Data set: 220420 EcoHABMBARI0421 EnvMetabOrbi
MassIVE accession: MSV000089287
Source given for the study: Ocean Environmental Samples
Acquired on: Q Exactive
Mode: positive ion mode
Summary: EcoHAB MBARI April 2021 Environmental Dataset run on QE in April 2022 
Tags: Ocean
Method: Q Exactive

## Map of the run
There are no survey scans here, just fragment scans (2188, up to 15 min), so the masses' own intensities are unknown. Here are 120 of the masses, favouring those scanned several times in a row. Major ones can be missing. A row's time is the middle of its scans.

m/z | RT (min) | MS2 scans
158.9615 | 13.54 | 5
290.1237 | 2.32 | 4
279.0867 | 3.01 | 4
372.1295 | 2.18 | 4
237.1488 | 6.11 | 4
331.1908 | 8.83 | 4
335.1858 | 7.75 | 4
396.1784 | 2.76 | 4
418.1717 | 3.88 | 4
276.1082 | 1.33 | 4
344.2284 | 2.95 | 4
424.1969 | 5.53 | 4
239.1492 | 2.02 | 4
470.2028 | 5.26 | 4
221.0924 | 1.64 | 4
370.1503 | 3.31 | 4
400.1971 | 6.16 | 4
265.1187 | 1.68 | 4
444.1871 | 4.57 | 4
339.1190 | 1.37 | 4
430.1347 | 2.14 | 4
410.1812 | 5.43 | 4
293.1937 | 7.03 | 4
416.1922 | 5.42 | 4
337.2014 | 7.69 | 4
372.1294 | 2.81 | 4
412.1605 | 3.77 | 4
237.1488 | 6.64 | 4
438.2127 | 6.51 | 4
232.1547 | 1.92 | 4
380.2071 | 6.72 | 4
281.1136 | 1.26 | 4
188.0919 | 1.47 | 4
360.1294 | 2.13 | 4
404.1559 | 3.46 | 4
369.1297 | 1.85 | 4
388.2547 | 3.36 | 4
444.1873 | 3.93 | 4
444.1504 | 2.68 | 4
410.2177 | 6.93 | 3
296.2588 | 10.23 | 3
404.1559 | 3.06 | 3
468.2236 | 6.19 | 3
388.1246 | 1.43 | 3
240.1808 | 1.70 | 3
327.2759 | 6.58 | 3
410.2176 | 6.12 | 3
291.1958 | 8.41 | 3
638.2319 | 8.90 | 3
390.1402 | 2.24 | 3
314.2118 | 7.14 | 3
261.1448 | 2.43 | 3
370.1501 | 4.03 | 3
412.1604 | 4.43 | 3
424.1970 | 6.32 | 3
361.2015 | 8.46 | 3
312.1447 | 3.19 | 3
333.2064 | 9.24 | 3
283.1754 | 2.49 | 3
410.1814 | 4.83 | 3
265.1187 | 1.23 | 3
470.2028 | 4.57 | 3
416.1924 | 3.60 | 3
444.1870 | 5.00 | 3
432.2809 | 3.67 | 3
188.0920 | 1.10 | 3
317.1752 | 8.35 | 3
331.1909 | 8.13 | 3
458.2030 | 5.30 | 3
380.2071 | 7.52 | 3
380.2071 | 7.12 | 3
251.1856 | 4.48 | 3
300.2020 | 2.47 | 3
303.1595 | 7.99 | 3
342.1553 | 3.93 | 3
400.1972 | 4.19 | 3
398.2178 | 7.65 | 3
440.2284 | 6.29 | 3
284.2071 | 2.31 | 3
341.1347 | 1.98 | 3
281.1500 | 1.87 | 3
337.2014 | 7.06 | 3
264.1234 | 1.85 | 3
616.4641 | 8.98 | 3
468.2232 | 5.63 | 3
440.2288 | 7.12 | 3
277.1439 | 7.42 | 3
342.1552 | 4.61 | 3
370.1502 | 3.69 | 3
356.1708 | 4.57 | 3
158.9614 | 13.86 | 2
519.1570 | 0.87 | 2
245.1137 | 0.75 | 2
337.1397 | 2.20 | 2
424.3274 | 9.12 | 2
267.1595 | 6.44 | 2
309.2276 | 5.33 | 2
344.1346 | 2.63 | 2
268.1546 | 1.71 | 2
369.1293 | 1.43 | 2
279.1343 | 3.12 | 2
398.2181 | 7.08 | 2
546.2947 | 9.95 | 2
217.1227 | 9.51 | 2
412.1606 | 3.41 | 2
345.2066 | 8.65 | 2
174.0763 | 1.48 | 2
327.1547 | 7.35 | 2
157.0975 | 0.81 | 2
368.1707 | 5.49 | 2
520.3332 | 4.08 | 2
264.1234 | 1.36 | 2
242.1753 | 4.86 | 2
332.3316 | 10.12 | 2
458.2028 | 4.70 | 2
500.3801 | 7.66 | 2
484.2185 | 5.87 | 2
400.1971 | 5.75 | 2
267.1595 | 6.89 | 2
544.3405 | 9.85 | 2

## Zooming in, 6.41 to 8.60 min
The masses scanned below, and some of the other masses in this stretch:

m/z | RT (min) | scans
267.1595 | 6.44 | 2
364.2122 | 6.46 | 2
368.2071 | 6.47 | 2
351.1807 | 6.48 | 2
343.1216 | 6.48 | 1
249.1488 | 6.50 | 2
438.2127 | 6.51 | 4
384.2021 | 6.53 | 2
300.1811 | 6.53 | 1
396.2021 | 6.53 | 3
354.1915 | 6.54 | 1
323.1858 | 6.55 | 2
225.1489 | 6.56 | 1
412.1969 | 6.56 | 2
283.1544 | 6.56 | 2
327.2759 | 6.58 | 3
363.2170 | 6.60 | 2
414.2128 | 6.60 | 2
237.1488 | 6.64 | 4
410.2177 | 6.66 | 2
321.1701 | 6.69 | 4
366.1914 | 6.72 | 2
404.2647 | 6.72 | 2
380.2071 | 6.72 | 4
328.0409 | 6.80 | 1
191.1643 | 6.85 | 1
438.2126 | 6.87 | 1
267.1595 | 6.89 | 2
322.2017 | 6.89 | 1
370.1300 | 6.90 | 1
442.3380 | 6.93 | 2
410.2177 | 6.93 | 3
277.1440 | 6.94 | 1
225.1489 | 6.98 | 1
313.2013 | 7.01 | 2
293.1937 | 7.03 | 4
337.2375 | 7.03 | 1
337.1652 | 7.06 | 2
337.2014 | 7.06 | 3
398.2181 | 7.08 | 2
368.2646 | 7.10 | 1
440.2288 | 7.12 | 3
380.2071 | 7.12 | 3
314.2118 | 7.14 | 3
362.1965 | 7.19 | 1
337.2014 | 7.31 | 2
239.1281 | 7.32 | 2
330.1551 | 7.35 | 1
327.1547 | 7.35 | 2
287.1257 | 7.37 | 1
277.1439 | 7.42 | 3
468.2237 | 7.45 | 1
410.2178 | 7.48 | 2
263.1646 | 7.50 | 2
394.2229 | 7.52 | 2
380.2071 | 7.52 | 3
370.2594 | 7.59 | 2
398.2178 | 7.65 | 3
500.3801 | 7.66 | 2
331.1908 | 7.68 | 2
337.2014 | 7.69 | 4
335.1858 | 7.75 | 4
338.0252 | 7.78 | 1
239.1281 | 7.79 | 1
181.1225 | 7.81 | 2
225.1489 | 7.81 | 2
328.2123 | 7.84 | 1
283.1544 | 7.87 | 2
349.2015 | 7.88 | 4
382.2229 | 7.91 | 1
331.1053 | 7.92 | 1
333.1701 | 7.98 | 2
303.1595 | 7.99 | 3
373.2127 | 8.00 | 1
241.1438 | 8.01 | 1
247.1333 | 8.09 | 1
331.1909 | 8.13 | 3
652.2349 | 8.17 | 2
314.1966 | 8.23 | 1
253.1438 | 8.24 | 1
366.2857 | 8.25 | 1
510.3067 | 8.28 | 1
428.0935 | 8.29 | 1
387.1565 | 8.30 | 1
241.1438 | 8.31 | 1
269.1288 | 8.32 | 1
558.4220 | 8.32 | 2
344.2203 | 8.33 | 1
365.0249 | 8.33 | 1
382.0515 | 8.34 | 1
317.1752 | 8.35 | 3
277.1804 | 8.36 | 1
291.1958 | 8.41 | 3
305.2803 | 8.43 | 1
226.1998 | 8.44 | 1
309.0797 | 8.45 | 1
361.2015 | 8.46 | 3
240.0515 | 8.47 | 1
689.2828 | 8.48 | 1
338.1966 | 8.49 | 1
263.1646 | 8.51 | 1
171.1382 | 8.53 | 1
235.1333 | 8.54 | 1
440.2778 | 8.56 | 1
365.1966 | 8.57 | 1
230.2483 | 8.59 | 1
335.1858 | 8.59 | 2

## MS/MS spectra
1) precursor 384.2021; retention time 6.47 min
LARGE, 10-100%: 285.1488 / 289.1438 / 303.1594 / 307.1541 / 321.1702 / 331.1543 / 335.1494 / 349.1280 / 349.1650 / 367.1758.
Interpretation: Likely formula C19H26O7 ([M+NH4]+, ion C19H30NO7+).
Annotated peaks: 285.1488 C18H21O3+ | 289.1438 C17H21O4+ | 303.1594 C18H23O4+ | 307.1541 C17H23O5+ loss of C2H7NO2 | 321.1702 C18H25O5+ loss of CH5NO2 | 331.1543 C19H23O5+ loss of 2 H2O + NH3 | 335.1494 C18H23O6+ | 349.1650 C19H25O6+ loss of H2O + NH3 | 367.1758 C19H27O7+ loss of NH3

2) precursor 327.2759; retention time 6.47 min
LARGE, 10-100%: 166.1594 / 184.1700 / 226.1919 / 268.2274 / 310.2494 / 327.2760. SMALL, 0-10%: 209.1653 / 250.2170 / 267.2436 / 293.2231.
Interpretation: Likely formula C17H34N4O2 ([M+H]+, ion C17H35N4O2+).
Annotated peaks: 166.1594 C11H20N+ loss of C6H15N3O2 | 184.1700 C11H22NO+ loss of C6H13N3O | 209.1653 C12H21N2O+ loss of C5H14N2O | 226.1919 C12H24N3O+ loss of C5H11NO | 250.2170 C16H28NO+ loss of CH7N3O | 267.2436 C16H31N2O+ loss of CH4N2O | 268.2274 C16H30NO2+ loss of CH5N3 | 310.2494 C17H32N3O2+ loss of NH3 | 327.2760 precursor

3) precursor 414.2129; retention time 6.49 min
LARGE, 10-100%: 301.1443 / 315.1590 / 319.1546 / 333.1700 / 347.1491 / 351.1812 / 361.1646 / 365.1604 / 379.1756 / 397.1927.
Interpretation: Likely formula C20H28O8 ([M+NH4]+, ion C20H32NO8+).
Annotated peaks: 301.1443 C18H21O4+ | 315.1590 C19H23O4+ | 319.1546 C18H23O5+ | 333.1700 C19H25O5+ | 347.1491 C19H23O6+ | 351.1812 C19H27O6+ loss of CH5NO2 | 361.1646 C20H25O6+ loss of 2 H2O + NH3 | 365.1604 C19H25O7+ | 379.1756 C20H27O7+ loss of H2O + NH3

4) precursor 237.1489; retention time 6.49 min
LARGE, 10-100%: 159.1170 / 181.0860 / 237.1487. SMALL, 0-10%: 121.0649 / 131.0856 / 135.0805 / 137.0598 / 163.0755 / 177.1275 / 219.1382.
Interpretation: Likely formula C14H20O3 ([M+H]+, ion C14H21O3+).
Annotated peaks: 121.0649 C8H9O+ loss of C6H12O2 | 131.0856 C10H11+ loss of C4H10O3 | 135.0805 C9H11O+ loss of C5H10O2 | 137.0598 C8H9O2+ loss of C6H12O | 159.1170 C12H15+ loss of C2H6O3 | 163.0755 C10H11O2+ loss of C4H10O | 177.1275 C12H17O+ loss of C2H4O2 | 181.0860 C10H13O3+ loss of C4H8 | 219.1382 C14H19O2+ loss of H2O | 237.1487 precursor

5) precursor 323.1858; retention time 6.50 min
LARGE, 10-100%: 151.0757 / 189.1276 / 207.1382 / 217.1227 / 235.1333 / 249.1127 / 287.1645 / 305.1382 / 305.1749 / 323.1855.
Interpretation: Ion formula C18H27O5+; adduct and structure open.
Annotated peaks: 151.0757 C9H11O2+ loss of C9H16O3 | 189.1276 C13H17O+ loss of C5H10O4 | 207.1382 C13H19O2+ loss of C5H8O3 | 217.1227 C14H17O2+ loss of C4H10O3 | 235.1333 C14H19O3+ loss of C4H8O2 | 249.1127 C14H17O4+ loss of C4H10O | 287.1645 C18H23O3+ loss of 2 H2O | 305.1749 C18H25O4+ loss of H2O | 323.1855 precursor

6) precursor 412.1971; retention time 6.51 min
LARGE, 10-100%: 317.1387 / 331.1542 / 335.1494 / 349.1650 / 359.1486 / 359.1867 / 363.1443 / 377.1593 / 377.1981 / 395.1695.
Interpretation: Likely formula C20H26O8 ([M+NH4]+, ion C20H30NO8+).
Annotated peaks: 317.1387 C18H21O5+ | 331.1542 C19H23O5+ | 335.1494 C18H23O6+ loss of C2H7NO2 | 349.1650 C19H25O6+ loss of CH5NO2 | 359.1486 C20H23O6+ loss of 2 H2O + NH3 | 363.1443 C19H23O7+ | 377.1593 C20H25O7+ loss of H2O + NH3

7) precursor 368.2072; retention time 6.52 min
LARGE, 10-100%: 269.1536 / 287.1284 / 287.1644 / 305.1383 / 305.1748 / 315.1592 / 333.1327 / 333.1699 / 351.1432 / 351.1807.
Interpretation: Likely formula C19H26O6 ([M+NH4]+, ion C19H30NO6+).
Annotated peaks: 269.1536 C18H21O2+ | 287.1284 C17H19O4+ | 287.1644 C18H23O3+ | 305.1383 C17H21O5+ | 305.1748 C18H25O4+ loss of CH5NO2 | 315.1592 C19H23O4+ loss of 2 H2O + NH3 | 333.1699 C19H25O5+ loss of H2O + NH3 | 351.1807 C19H27O6+ loss of NH3

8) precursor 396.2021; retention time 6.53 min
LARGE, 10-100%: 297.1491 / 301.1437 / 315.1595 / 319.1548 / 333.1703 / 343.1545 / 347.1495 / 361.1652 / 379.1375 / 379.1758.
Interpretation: Likely formula C20H26O7 ([M+NH4]+, ion C20H30NO7+).
Annotated peaks: 297.1491 C19H21O3+ | 301.1437 C18H21O4+ | 315.1595 C19H23O4+ | 319.1548 C18H23O5+ loss of C2H7NO2 | 333.1703 C19H25O5+ loss of CH5NO2 | 343.1545 C20H23O5+ loss of 2 H2O + NH3 | 347.1495 C19H23O6+ | 361.1652 C20H25O6+ loss of H2O + NH3 | 379.1758 C20H27O7+ loss of NH3

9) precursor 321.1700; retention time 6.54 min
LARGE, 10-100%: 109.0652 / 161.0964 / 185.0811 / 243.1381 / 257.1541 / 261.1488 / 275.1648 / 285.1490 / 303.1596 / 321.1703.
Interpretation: Ion formula C18H25O5+; adduct and structure open.
Annotated peaks: 109.0652 C7H9O+ | 161.0964 C11H13O+ loss of C7H12O4 | 185.0811 C9H13O4+ loss of C9H12O | 243.1381 C16H19O2+ loss of C2H6O3 | 257.1541 C17H21O2+ loss of CH2O2 + H2O | 261.1488 C16H21O3+ loss of C2H4O2 | 275.1648 C17H23O3+ loss of CH2O2 | 285.1490 C18H21O3+ loss of 2 H2O | 303.1596 C18H23O4+ loss of H2O | 321.1703 precursor

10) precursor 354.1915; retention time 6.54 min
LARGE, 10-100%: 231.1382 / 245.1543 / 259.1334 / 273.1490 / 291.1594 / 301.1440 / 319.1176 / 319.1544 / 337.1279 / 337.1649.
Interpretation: Likely formula C18H24O6 ([M+NH4]+, ion C18H28NO6+).
Annotated peaks: 231.1382 C15H19O2+ loss of C3H9NO4 | 245.1543 C16H21O2+ loss of C2H7NO4 | 259.1334 C16H19O3+ | 273.1490 C17H21O3+ | 291.1594 C17H23O4+ loss of CH5NO2 | 301.1440 C18H21O4+ loss of 2 H2O + NH3 | 319.1544 C18H23O5+ loss of H2O + NH3 | 337.1649 C18H25O6+ loss of NH3

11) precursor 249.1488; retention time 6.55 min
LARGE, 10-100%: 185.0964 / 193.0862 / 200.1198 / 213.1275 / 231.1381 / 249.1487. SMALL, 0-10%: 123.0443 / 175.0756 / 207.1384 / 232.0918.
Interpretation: Ion formula C15H21O3+; adduct and structure open.
Annotated peaks: 123.0443 C7H7O2+ loss of C8H14O | 175.0756 C11H11O2+ loss of C4H10O | 185.0964 C13H13O+ | 193.0862 C11H13O3+ loss of C4H8 | 200.1198 C14H16O+• | 207.1384 C13H19O2+ loss of C2H2O | 213.1275 C15H17O+ loss of 2 H2O | 231.1381 C15H19O2+ loss of H2O | 249.1487 precursor

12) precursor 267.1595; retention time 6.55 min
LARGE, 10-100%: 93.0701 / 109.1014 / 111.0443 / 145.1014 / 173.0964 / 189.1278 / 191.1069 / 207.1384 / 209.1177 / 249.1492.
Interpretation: Likely formula C15H22O4 ([M+H]+, ion C15H23O4+).
Annotated peaks: 93.0701 C7H9+ loss of C8H14O4 | 109.1014 C8H13+ loss of C7H10O4 | 111.0443 C6H7O2+ loss of C9H16O2 | 145.1014 C11H13+ loss of C4H10O4 | 173.0964 C12H13O+ | 189.1278 C13H17O+ loss of C2H6O3 | 191.1069 C12H15O2+ loss of C3H8O2 | 207.1384 C13H19O2+ loss of C2H4O2 | 209.1177 C12H17O3+ loss of C3H6O | 249.1492 C15H21O3+ loss of H2O

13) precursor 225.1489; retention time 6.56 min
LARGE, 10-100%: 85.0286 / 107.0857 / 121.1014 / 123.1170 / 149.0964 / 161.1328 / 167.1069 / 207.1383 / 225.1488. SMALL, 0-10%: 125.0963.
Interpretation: Likely formula C13H20O3 ([M+H]+, ion C13H21O3+).
Annotated peaks: 85.0286 C4H5O2+ loss of C9H16O | 107.0857 C8H11+ loss of C5H10O3 | 121.1014 C9H13+ loss of C4H8O3 | 123.1170 C9H15+ loss of C4H6O3 | 125.0963 C8H13O+ loss of C5H8O2 | 149.0964 C10H13O+ loss of C3H8O2 | 161.1328 C12H17+ loss of CH2O2 + H2O | 167.1069 C10H15O2+ loss of C3H6O | 207.1383 C13H19O2+ loss of H2O | 225.1488 precursor

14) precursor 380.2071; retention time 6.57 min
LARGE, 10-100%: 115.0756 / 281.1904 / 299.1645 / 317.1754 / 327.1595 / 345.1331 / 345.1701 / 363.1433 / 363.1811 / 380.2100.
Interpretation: Likely formula C20H26O6 ([M+NH4]+, ion C20H30NO6+).
Annotated peaks: 115.0756 C6H11O2+ | 299.1645 C19H23O3+ | 317.1754 C19H25O4+ loss of CH5NO2 | 327.1595 C20H23O4+ loss of 2 H2O + NH3 | 345.1701 C20H25O5+ loss of H2O + NH3 | 363.1811 C20H27O6+ loss of NH3 | 380.2100 precursor

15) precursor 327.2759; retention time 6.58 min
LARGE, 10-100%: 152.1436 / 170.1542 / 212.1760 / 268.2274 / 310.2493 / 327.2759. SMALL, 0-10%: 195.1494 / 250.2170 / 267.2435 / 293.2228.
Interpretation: Likely formula C17H34N4O2 ([M+H]+, ion C17H35N4O2+).
Annotated peaks: 152.1436 C10H18N+ loss of C7H17N3O2 | 170.1542 C10H20NO+ loss of C7H15N3O | 195.1494 C11H19N2O+ loss of C6H16N2O | 212.1760 C11H22N3O+ loss of C6H13NO | 250.2170 C16H28NO+ loss of CH7N3O | 267.2435 C16H31N2O+ loss of CH4N2O | 268.2274 C16H30NO2+ loss of CH5N3 | 310.2493 C17H32N3O2+ loss of NH3 | 327.2759 precursor

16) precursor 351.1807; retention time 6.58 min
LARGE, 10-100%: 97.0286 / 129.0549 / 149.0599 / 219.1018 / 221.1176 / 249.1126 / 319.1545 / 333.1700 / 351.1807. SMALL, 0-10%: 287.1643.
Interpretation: Ion formula C19H27O6+; adduct and structure open.
Annotated peaks: 97.0286 C5H5O2+ | 129.0549 C6H9O3+ | 149.0599 C9H9O2+ | 219.1018 C13H15O3+ loss of C6H12O3 | 221.1176 C13H17O3+ loss of C6H10O3 | 249.1126 C14H17O4+ loss of C5H10O2 | 287.1643 C18H23O3+ loss of CH2O2 + H2O | 319.1545 C18H23O5+ loss of CH4O | 333.1700 C19H25O5+ loss of H2O | 351.1807 precursor

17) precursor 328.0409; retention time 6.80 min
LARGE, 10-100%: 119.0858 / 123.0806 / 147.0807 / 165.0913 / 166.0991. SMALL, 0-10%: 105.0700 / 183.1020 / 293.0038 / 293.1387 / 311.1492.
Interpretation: Fragments with one fitting formula: 123.0806 C8H11O+, 119.0858 C9H11+, 105.0700 C8H9+. Formula candidates: C14H15ClNO4S+ 0.43.

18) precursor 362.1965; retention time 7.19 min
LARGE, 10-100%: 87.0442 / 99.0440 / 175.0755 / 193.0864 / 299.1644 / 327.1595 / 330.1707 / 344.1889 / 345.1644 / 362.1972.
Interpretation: Ion formula C20H28NO5+; adduct and structure open.
Annotated peaks: 87.0442 C4H7O2+ | 99.0440 C5H7O2+ | 175.0755 C11H11O2+ loss of C9H17NO3 | 193.0864 C11H13O3+ loss of C9H15NO2 | 299.1644 C19H23O3+ loss of CH5NO2 | 327.1595 C20H23O4+ loss of H2O + NH3 | 330.1707 C19H24NO4+ loss of CH4O | 362.1972 precursor

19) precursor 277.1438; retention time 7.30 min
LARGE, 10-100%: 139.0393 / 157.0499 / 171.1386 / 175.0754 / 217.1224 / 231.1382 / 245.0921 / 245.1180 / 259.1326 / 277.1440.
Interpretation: Ion formula C16H21O4+; adduct and structure open.
Annotated peaks: 139.0393 C7H7O3+ loss of C9H14O | 157.0499 C7H9O4+ loss of C9H12 | 175.0754 C11H11O2+ loss of C5H10O2 | 217.1224 C14H17O2+ loss of C2H4O2 | 231.1382 C15H19O2+ loss of CH2O2 | 245.1180 C15H17O3+ loss of CH4O | 259.1326 C16H19O3+ loss of H2O | 277.1440 precursor

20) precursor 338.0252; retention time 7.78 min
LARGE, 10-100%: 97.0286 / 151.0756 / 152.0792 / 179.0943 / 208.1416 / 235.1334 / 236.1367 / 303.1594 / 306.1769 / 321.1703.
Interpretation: Fragments with one fitting formula: 97.0286 C5H5O2+.

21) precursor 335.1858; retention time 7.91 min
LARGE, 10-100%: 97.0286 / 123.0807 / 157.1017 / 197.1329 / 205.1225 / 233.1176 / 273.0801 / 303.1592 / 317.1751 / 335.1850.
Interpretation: Ion formula C19H27O5+; adduct and structure open.
Annotated peaks: 97.0286 C5H5O2+ | 123.0807 C8H11O+ | 157.1017 C12H13+ loss of C7H14O5 | 197.1329 C15H17+ loss of C4H10O5 | 205.1225 C13H17O2+ loss of C6H10O3 | 233.1176 C14H17O3+ loss of C5H10O2 | 303.1592 C18H23O4+ loss of CH4O | 317.1751 C19H25O4+ loss of H2O | 335.1850 precursor

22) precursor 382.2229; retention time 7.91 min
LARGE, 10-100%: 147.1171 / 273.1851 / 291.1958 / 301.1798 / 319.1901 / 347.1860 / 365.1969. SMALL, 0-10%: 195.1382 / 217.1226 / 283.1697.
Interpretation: Likely formula C20H28O6 ([M+NH4]+, ion C20H32NO6+).
Annotated peaks: 147.1171 C11H15+ | 195.1382 C12H19O2+ loss of C8H13NO4 | 217.1226 C14H17O2+ loss of C6H15NO4 | 273.1851 C18H25O2+ loss of C2H7NO4 | 283.1697 C19H23O2+ | 291.1958 C18H27O3+ loss of C2H5NO3 | 301.1798 C19H25O3+ | 319.1901 C19H27O4+ loss of CH5NO2 | 347.1860 C20H27O5+ loss of H2O + NH3 | 365.1969 C20H29O6+ loss of NH3

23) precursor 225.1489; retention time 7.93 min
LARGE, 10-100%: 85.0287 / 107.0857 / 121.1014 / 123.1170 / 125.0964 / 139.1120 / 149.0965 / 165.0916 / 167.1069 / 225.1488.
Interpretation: Ion formula C13H21O3+; adduct and structure open.
Annotated peaks: 85.0287 C4H5O2+ loss of C9H16O | 107.0857 C8H11+ loss of C5H10O3 | 121.1014 C9H13+ loss of C4H8O3 | 123.1170 C9H15+ loss of C4H6O3 | 125.0964 C8H13O+ loss of C5H8O2 | 139.1120 C9H15O+ loss of C4H6O2 | 149.0965 C10H13O+ loss of C3H8O2 | 165.0916 C10H13O2+ loss of C3H8O | 167.1069 C10H15O2+ loss of C3H6O | 225.1488 precursor

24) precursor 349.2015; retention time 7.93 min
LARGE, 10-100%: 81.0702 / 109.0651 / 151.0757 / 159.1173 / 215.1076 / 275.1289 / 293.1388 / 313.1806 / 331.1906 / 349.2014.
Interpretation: Ion formula C20H29O5+; adduct and structure open.
Annotated peaks: 81.0702 C6H9+ | 109.0651 C7H9O+ | 151.0757 C9H11O2+ loss of C11H18O3 | 159.1173 C12H15+ loss of C8H14O5 | 215.1076 C14H15O2+ loss of C6H14O3 | 275.1289 C16H19O4+ loss of C4H10O | 293.1388 C16H21O5+ loss of C4H8 | 313.1806 C20H25O3+ loss of 2 H2O | 331.1906 C20H27O4+ loss of H2O | 349.2014 precursor

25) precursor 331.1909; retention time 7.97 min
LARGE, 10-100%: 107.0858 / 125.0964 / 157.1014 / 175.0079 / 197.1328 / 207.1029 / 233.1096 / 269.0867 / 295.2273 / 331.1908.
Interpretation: Ion formula C20H27O4+; adduct and structure open.
Annotated peaks: 107.0858 C8H11+ | 125.0964 C8H13O+ | 157.1014 C12H13+ loss of C8H14O4 | 197.1328 C15H17+ loss of C5H10O4 | 207.1029 C12H15O3+ loss of C8H12O | 331.1908 precursor

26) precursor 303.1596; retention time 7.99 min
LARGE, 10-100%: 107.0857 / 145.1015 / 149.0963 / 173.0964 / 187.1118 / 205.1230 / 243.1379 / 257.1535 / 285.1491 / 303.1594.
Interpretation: Ion formula C18H23O4+; adduct and structure open.
Annotated peaks: 107.0857 C8H11+ loss of C10H12O4 | 145.1015 C11H13+ loss of C7H10O4 | 149.0963 C10H13O+ loss of C8H10O3 | 173.0964 C12H13O+ loss of C6H10O3 | 187.1118 C13H15O+ loss of C5H8O3 | 205.1230 C13H17O2+ loss of C5H6O2 | 243.1379 C16H19O2+ loss of C2H4O2 | 257.1535 C17H21O2+ loss of CH2O2 | 285.1491 C18H21O3+ loss of H2O | 303.1594 precursor

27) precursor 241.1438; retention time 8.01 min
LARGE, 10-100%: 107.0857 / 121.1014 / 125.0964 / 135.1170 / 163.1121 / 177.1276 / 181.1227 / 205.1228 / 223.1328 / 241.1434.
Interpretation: Likely formula C13H20O4 ([M+H]+, ion C13H21O4+).
Annotated peaks: 107.0857 C8H11+ loss of C5H10O4 | 121.1014 C9H13+ loss of C4H8O4 | 125.0964 C8H13O+ loss of C5H8O3 | 135.1170 C10H15+ loss of C3H6O4 | 163.1121 C11H15O+ loss of C2H6O3 | 177.1276 C12H17O+ loss of CH2O2 + H2O | 181.1227 C11H17O2+ loss of C2H4O2 | 205.1228 C13H17O2+ loss of 2 H2O | 223.1328 C13H19O3+ loss of H2O | 241.1434 precursor

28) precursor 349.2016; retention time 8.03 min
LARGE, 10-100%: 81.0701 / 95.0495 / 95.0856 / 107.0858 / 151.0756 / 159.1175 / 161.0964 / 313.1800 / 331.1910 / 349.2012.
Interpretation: Ion formula C20H29O5+; adduct and structure open.
Annotated peaks: 81.0701 C6H9+ | 95.0495 C6H7O+ | 95.0856 C7H11+ | 107.0858 C8H11+ | 151.0756 C9H11O2+ loss of C11H18O3 | 159.1175 C12H15+ loss of C8H14O5 | 161.0964 C11H13O+ loss of C9H16O4 | 313.1800 C20H25O3+ loss of 2 H2O | 331.1910 C20H27O4+ loss of H2O | 349.2012 precursor

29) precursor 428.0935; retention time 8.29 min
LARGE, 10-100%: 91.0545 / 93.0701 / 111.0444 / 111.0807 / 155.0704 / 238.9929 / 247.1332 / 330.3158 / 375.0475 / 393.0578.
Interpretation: Fragments with one fitting formula: 155.0704 C8H11O3+, 111.0807 C7H11O+, 111.0444 C6H7O2+, 93.0701 C7H9+, 91.0545 C7H7+. Commonly read as 91.0545 (benzyl or tropylium), though other structures fit.

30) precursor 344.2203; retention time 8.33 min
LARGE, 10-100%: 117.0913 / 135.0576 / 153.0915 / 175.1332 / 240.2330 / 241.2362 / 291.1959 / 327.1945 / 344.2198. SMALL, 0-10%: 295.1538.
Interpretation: Neutral losses: NH3 to 327.1945. Fragments with one fitting formula: 153.0915 C9H13O2+, 117.0913 C6H13O2+.

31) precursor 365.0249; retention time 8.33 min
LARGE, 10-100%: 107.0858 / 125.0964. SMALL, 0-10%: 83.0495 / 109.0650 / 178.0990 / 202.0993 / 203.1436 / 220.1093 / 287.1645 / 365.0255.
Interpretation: Fragments with one fitting formula: 125.0964 C8H13O+, 109.0650 C7H9O+, 107.0858 C8H11+, 83.0495 C5H7O+. Formula candidates: C14H14BrN4O3+ 0.11; C17H14ClO5S+ 0.10.

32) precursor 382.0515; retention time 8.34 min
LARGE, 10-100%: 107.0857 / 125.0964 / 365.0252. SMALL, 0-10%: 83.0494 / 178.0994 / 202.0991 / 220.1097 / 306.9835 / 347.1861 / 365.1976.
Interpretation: Neutral losses: NH3 to 365.0252. Fragments with one fitting formula: 125.0964 C8H13O+, 107.0857 C8H11+, 83.0494 C5H7O+. Formula candidates: C17H17ClNO5S+ 0.42.

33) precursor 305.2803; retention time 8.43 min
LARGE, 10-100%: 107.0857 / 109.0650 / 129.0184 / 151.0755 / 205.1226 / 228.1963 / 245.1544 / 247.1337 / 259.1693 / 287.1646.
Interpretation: No annotation.

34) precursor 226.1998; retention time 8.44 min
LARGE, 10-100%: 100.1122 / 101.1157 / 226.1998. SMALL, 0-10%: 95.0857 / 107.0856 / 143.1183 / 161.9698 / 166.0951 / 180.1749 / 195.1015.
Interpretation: [M+H]+ of C13H24N2O; best candidate, uncertain: Dicyclohexylurea, O=C(NC1CCCCC1)NC1CCCCC1. The selected precursor is its M+1 isotope peak.

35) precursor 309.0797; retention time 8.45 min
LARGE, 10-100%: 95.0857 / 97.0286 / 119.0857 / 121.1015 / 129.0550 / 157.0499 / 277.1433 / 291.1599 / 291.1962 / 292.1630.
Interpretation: Tentative composition C15H17O5S+.
Annotated peaks: 95.0857 C7H11+ | 97.0286 C5H5O2+ | 119.0857 C9H11+ loss of C6H6O5S | 121.1015 C9H13+ loss of C6H4O5S | 129.0550 C6H9O3+ loss of C9H8O2S | 157.0499 C7H9O4+ loss of C8H8OS

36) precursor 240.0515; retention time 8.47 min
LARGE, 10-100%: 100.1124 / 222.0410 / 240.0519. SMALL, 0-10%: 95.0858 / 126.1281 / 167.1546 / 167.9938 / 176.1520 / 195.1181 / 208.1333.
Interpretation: Tentative composition C11H14NOS2+. The call may need more than this one scan.
Ranked candidates for C11H13NOS2 [M+H]+: 3-(1,3-benzothiazol-2-ylsulfanyl)butan-2-ol, CC(O)C(C)Sc1nc2ccccc2s1 (0.12) | 1-(1,3-benzothiazol-2-ylsulfanyl)butan-2-ol, CCC(O)CSc1nc2ccccc2s1 (0.08) | 1-(1,3-benzothiazol-2-ylsulfanyl)-2-methylpropan-2-ol, CC(C)(O)CSc1nc2ccccc2s1 (0.04) | other (0.76)
Annotated peaks: 95.0858 C7H11+ loss of C4H3NOS2 | 167.9938 C7H6NS2+ loss of C4H8O | 222.0410 C11H12NS2+ loss of H2O | 240.0519 precursor

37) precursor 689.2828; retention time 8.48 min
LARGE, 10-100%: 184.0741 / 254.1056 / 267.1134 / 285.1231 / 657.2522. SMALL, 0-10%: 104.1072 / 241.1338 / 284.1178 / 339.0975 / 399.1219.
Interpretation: Tentative composition C36H41N4O10+.
Annotated peaks: 104.1072 C5H14NO+ | 241.1338 C15H17N2O+ | 254.1056 C15H14N2O2+• | 267.1134 C16H15N2O2+ | 284.1178 C19H14N3+ | 285.1231 C16H17N2O3+ | 339.0975 C18H15N2O5+

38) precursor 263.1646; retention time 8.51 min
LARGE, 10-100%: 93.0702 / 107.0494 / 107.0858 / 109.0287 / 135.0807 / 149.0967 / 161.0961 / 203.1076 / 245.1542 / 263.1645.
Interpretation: Ion formula C16H23O3+; adduct and structure open.
Annotated peaks: 93.0702 C7H9+ loss of C9H14O3 | 107.0494 C7H7O+ loss of C9H16O2 | 107.0858 C8H11+ loss of C8H12O3 | 109.0287 C6H5O2+ loss of C10H18O | 135.0807 C9H11O+ loss of C7H12O2 | 149.0967 C10H13O+ loss of C6H10O2 | 161.0961 C11H13O+ loss of C5H10O2 | 203.1076 C13H15O2+ loss of C3H8O | 245.1542 C16H21O2+ loss of H2O | 263.1645 precursor

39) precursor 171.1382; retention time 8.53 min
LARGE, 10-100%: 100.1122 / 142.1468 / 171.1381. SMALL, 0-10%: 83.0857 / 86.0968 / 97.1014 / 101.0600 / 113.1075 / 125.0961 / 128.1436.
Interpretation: Likely formula C10H18O2 ([M+H]+, ion C10H19O2+). Some main peaks are unassigned, so the spectrum may be mixed.

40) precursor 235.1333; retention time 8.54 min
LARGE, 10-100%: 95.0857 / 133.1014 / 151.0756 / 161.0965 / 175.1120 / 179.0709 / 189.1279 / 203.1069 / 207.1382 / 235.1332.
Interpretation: Ion formula C14H19O3+; adduct and structure open.
Annotated peaks: 95.0857 C7H11+ loss of C7H8O3 | 133.1014 C10H13+ loss of C4H6O3 | 151.0756 C9H11O2+ loss of C5H8O | 161.0965 C11H13O+ loss of C3H6O2 | 175.1120 C12H15O+ loss of C2H4O2 | 179.0709 C10H11O3+ loss of C4H8 | 189.1279 C13H17O+ loss of CH2O2 | 203.1069 C13H15O2+ loss of CH4O | 207.1382 C13H19O2+ loss of CO | 235.1332 precursor

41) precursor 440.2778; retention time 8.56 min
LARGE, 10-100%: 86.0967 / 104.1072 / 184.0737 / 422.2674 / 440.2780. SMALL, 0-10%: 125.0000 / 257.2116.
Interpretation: lysophosphatidylcholine; LPC 12:0; C20H42NO7P; [M+H]+.
Annotated peaks: 86.0967 C5H12N+ | 104.1072 C5H14NO+ | 125.0000 C2H6O4P+ | 184.0737 C5H15NO4P+ | 257.2116 C15H29O3+ loss of C5H14NO4P | 422.2674 C20H41NO6P+ loss of H2O | 440.2780 precursor

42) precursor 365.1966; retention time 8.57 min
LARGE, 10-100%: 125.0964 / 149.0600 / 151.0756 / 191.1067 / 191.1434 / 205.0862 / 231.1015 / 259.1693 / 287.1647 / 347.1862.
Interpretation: Likely formula C20H28O6 ([M+H]+, ion C20H29O6+).
Ranked candidates for C20H28O6 [M+H]+: CC(=O)OC1CCC(C)(C)C2(O)C(O)C3C(=O)C4=C(CC3CC12)OCC4 (0.10) | COC(=O)C1(C)CCCC2(C)C1CCC1(O)OC12CCC1=CCOC1=O (0.04) | other (0.86)
Annotated peaks: 125.0964 C8H13O+ | 149.0600 C9H9O2+ | 151.0756 C9H11O2+ | 191.1067 C12H15O2+ loss of C8H14O4 | 191.1434 C13H19O+ loss of C7H10O5 | 205.0862 C12H13O3+ loss of C8H16O3 | 231.1015 C14H15O3+ loss of C6H14O3 | 259.1693 C17H23O2+ loss of C3H6O4 | 287.1647 C18H23O3+ loss of C2H6O3 | 347.1862 C20H27O5+ loss of H2O

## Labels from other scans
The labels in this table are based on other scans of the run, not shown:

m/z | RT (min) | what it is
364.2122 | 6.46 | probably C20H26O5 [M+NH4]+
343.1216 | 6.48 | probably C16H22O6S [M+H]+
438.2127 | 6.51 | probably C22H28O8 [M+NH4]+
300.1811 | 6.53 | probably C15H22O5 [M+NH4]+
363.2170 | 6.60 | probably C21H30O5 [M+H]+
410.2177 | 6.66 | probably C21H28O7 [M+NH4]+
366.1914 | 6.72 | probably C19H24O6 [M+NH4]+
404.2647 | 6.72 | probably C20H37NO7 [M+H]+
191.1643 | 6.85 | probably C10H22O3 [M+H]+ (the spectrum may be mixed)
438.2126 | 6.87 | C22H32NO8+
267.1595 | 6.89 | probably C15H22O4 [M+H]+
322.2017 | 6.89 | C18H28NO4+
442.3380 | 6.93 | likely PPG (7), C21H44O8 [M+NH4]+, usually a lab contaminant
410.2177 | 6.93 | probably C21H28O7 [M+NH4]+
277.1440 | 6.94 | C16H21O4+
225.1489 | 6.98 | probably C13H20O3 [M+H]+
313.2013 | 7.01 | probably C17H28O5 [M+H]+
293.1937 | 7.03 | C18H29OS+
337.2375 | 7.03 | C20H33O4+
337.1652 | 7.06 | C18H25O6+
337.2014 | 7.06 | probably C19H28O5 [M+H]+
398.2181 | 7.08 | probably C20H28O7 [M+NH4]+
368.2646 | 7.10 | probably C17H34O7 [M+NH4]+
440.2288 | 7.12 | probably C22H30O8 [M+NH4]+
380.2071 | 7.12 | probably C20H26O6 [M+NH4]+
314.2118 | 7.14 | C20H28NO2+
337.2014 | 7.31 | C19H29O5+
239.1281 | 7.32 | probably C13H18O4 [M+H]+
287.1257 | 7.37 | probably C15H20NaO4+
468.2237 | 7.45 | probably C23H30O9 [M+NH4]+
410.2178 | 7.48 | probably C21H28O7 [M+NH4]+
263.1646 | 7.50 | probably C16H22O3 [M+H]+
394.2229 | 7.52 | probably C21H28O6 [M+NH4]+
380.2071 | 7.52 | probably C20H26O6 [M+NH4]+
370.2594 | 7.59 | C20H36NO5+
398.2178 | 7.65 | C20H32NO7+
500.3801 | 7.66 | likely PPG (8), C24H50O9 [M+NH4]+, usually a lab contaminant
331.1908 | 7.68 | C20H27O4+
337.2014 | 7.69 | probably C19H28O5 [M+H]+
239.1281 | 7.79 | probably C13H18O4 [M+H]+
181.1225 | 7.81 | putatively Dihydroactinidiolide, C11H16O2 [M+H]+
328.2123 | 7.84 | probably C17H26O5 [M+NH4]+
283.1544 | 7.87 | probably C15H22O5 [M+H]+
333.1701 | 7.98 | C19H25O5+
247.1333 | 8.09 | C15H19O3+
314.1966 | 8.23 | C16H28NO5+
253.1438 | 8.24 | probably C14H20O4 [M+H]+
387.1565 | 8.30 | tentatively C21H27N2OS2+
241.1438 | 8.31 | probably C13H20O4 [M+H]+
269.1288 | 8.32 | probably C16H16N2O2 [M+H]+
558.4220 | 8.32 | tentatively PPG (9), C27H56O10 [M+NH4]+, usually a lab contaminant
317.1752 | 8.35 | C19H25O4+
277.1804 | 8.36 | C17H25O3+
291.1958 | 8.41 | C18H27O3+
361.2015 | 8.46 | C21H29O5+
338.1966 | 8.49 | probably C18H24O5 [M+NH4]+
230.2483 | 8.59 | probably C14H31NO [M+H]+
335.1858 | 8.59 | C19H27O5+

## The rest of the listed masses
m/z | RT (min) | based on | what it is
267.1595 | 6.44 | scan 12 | probably C15H22O4 [M+H]+
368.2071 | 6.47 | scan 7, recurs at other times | probably C19H26O6 [M+NH4]+ (perhaps background, or a peak's tail)
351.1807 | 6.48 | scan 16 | C19H27O6+
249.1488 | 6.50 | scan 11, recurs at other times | C15H21O3+ (perhaps background, or a peak's tail)
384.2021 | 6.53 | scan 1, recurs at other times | probably C19H26O7 [M+NH4]+ (perhaps background, or a peak's tail)
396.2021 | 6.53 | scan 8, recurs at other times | probably C20H26O7 [M+NH4]+ (perhaps background, or a peak's tail)
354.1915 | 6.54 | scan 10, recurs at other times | probably C18H24O6 [M+NH4]+ (perhaps background, or a peak's tail)
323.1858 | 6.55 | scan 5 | C18H27O5+
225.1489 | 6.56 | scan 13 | probably C13H20O3 [M+H]+
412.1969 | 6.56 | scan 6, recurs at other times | probably C20H26O8 [M+NH4]+ (perhaps background, or a peak's tail)
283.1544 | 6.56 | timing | probably [M+H]+ of the molecule that gives 300.1811 (C15H22O5)
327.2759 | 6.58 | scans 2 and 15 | probably C17H34N4O2 [M+H]+
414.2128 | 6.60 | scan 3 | probably C20H28O8 [M+NH4]+
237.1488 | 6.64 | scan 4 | probably C14H20O3 [M+H]+
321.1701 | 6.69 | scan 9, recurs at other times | C18H25O5+ (perhaps background, or a peak's tail)
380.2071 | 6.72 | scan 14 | probably C20H26O6 [M+NH4]+
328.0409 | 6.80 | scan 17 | unassigned
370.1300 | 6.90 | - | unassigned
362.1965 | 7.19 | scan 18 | C20H28NO5+
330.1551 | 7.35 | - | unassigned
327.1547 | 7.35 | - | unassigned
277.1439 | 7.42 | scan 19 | C16H21O4+
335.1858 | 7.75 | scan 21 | C19H27O5+
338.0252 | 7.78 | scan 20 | unassigned
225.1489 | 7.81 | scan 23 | C13H21O3+
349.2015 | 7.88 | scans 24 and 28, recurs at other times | C20H29O5+ (perhaps background, or a peak's tail)
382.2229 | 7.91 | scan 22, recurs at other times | probably C20H28O6 [M+NH4]+ (perhaps background, or a peak's tail)
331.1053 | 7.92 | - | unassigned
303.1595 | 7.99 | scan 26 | C18H23O4+
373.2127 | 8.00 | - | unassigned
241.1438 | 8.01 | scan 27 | probably C13H20O4 [M+H]+
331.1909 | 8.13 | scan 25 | C20H27O4+
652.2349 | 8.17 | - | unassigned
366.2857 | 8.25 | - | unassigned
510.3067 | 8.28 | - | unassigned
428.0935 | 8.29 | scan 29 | unassigned
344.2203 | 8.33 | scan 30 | unassigned
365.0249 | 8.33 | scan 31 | unassigned
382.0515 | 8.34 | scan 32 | unassigned
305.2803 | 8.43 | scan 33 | unassigned
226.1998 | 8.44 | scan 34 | perhaps an isotope peak of C13H25N2O+
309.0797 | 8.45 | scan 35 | tentatively C15H17O5S+
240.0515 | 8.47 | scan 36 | tentatively C11H14NOS2+
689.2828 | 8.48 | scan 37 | tentatively C36H41N4O10+
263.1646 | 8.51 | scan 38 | C16H23O3+
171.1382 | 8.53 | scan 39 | probably C10H18O2 [M+H]+ (the spectrum may be mixed)
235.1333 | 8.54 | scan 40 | C14H19O3+
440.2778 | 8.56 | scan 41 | LPC 12:0, C20H42NO7P [M+H]+
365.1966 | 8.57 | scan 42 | probably C20H28O6 [M+H]+

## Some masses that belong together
- At 6.53 min, 2 masses probably come from one molecule, C15H22O5: 300.1811 [M+NH4]+ and 283.1544 [M+H]+.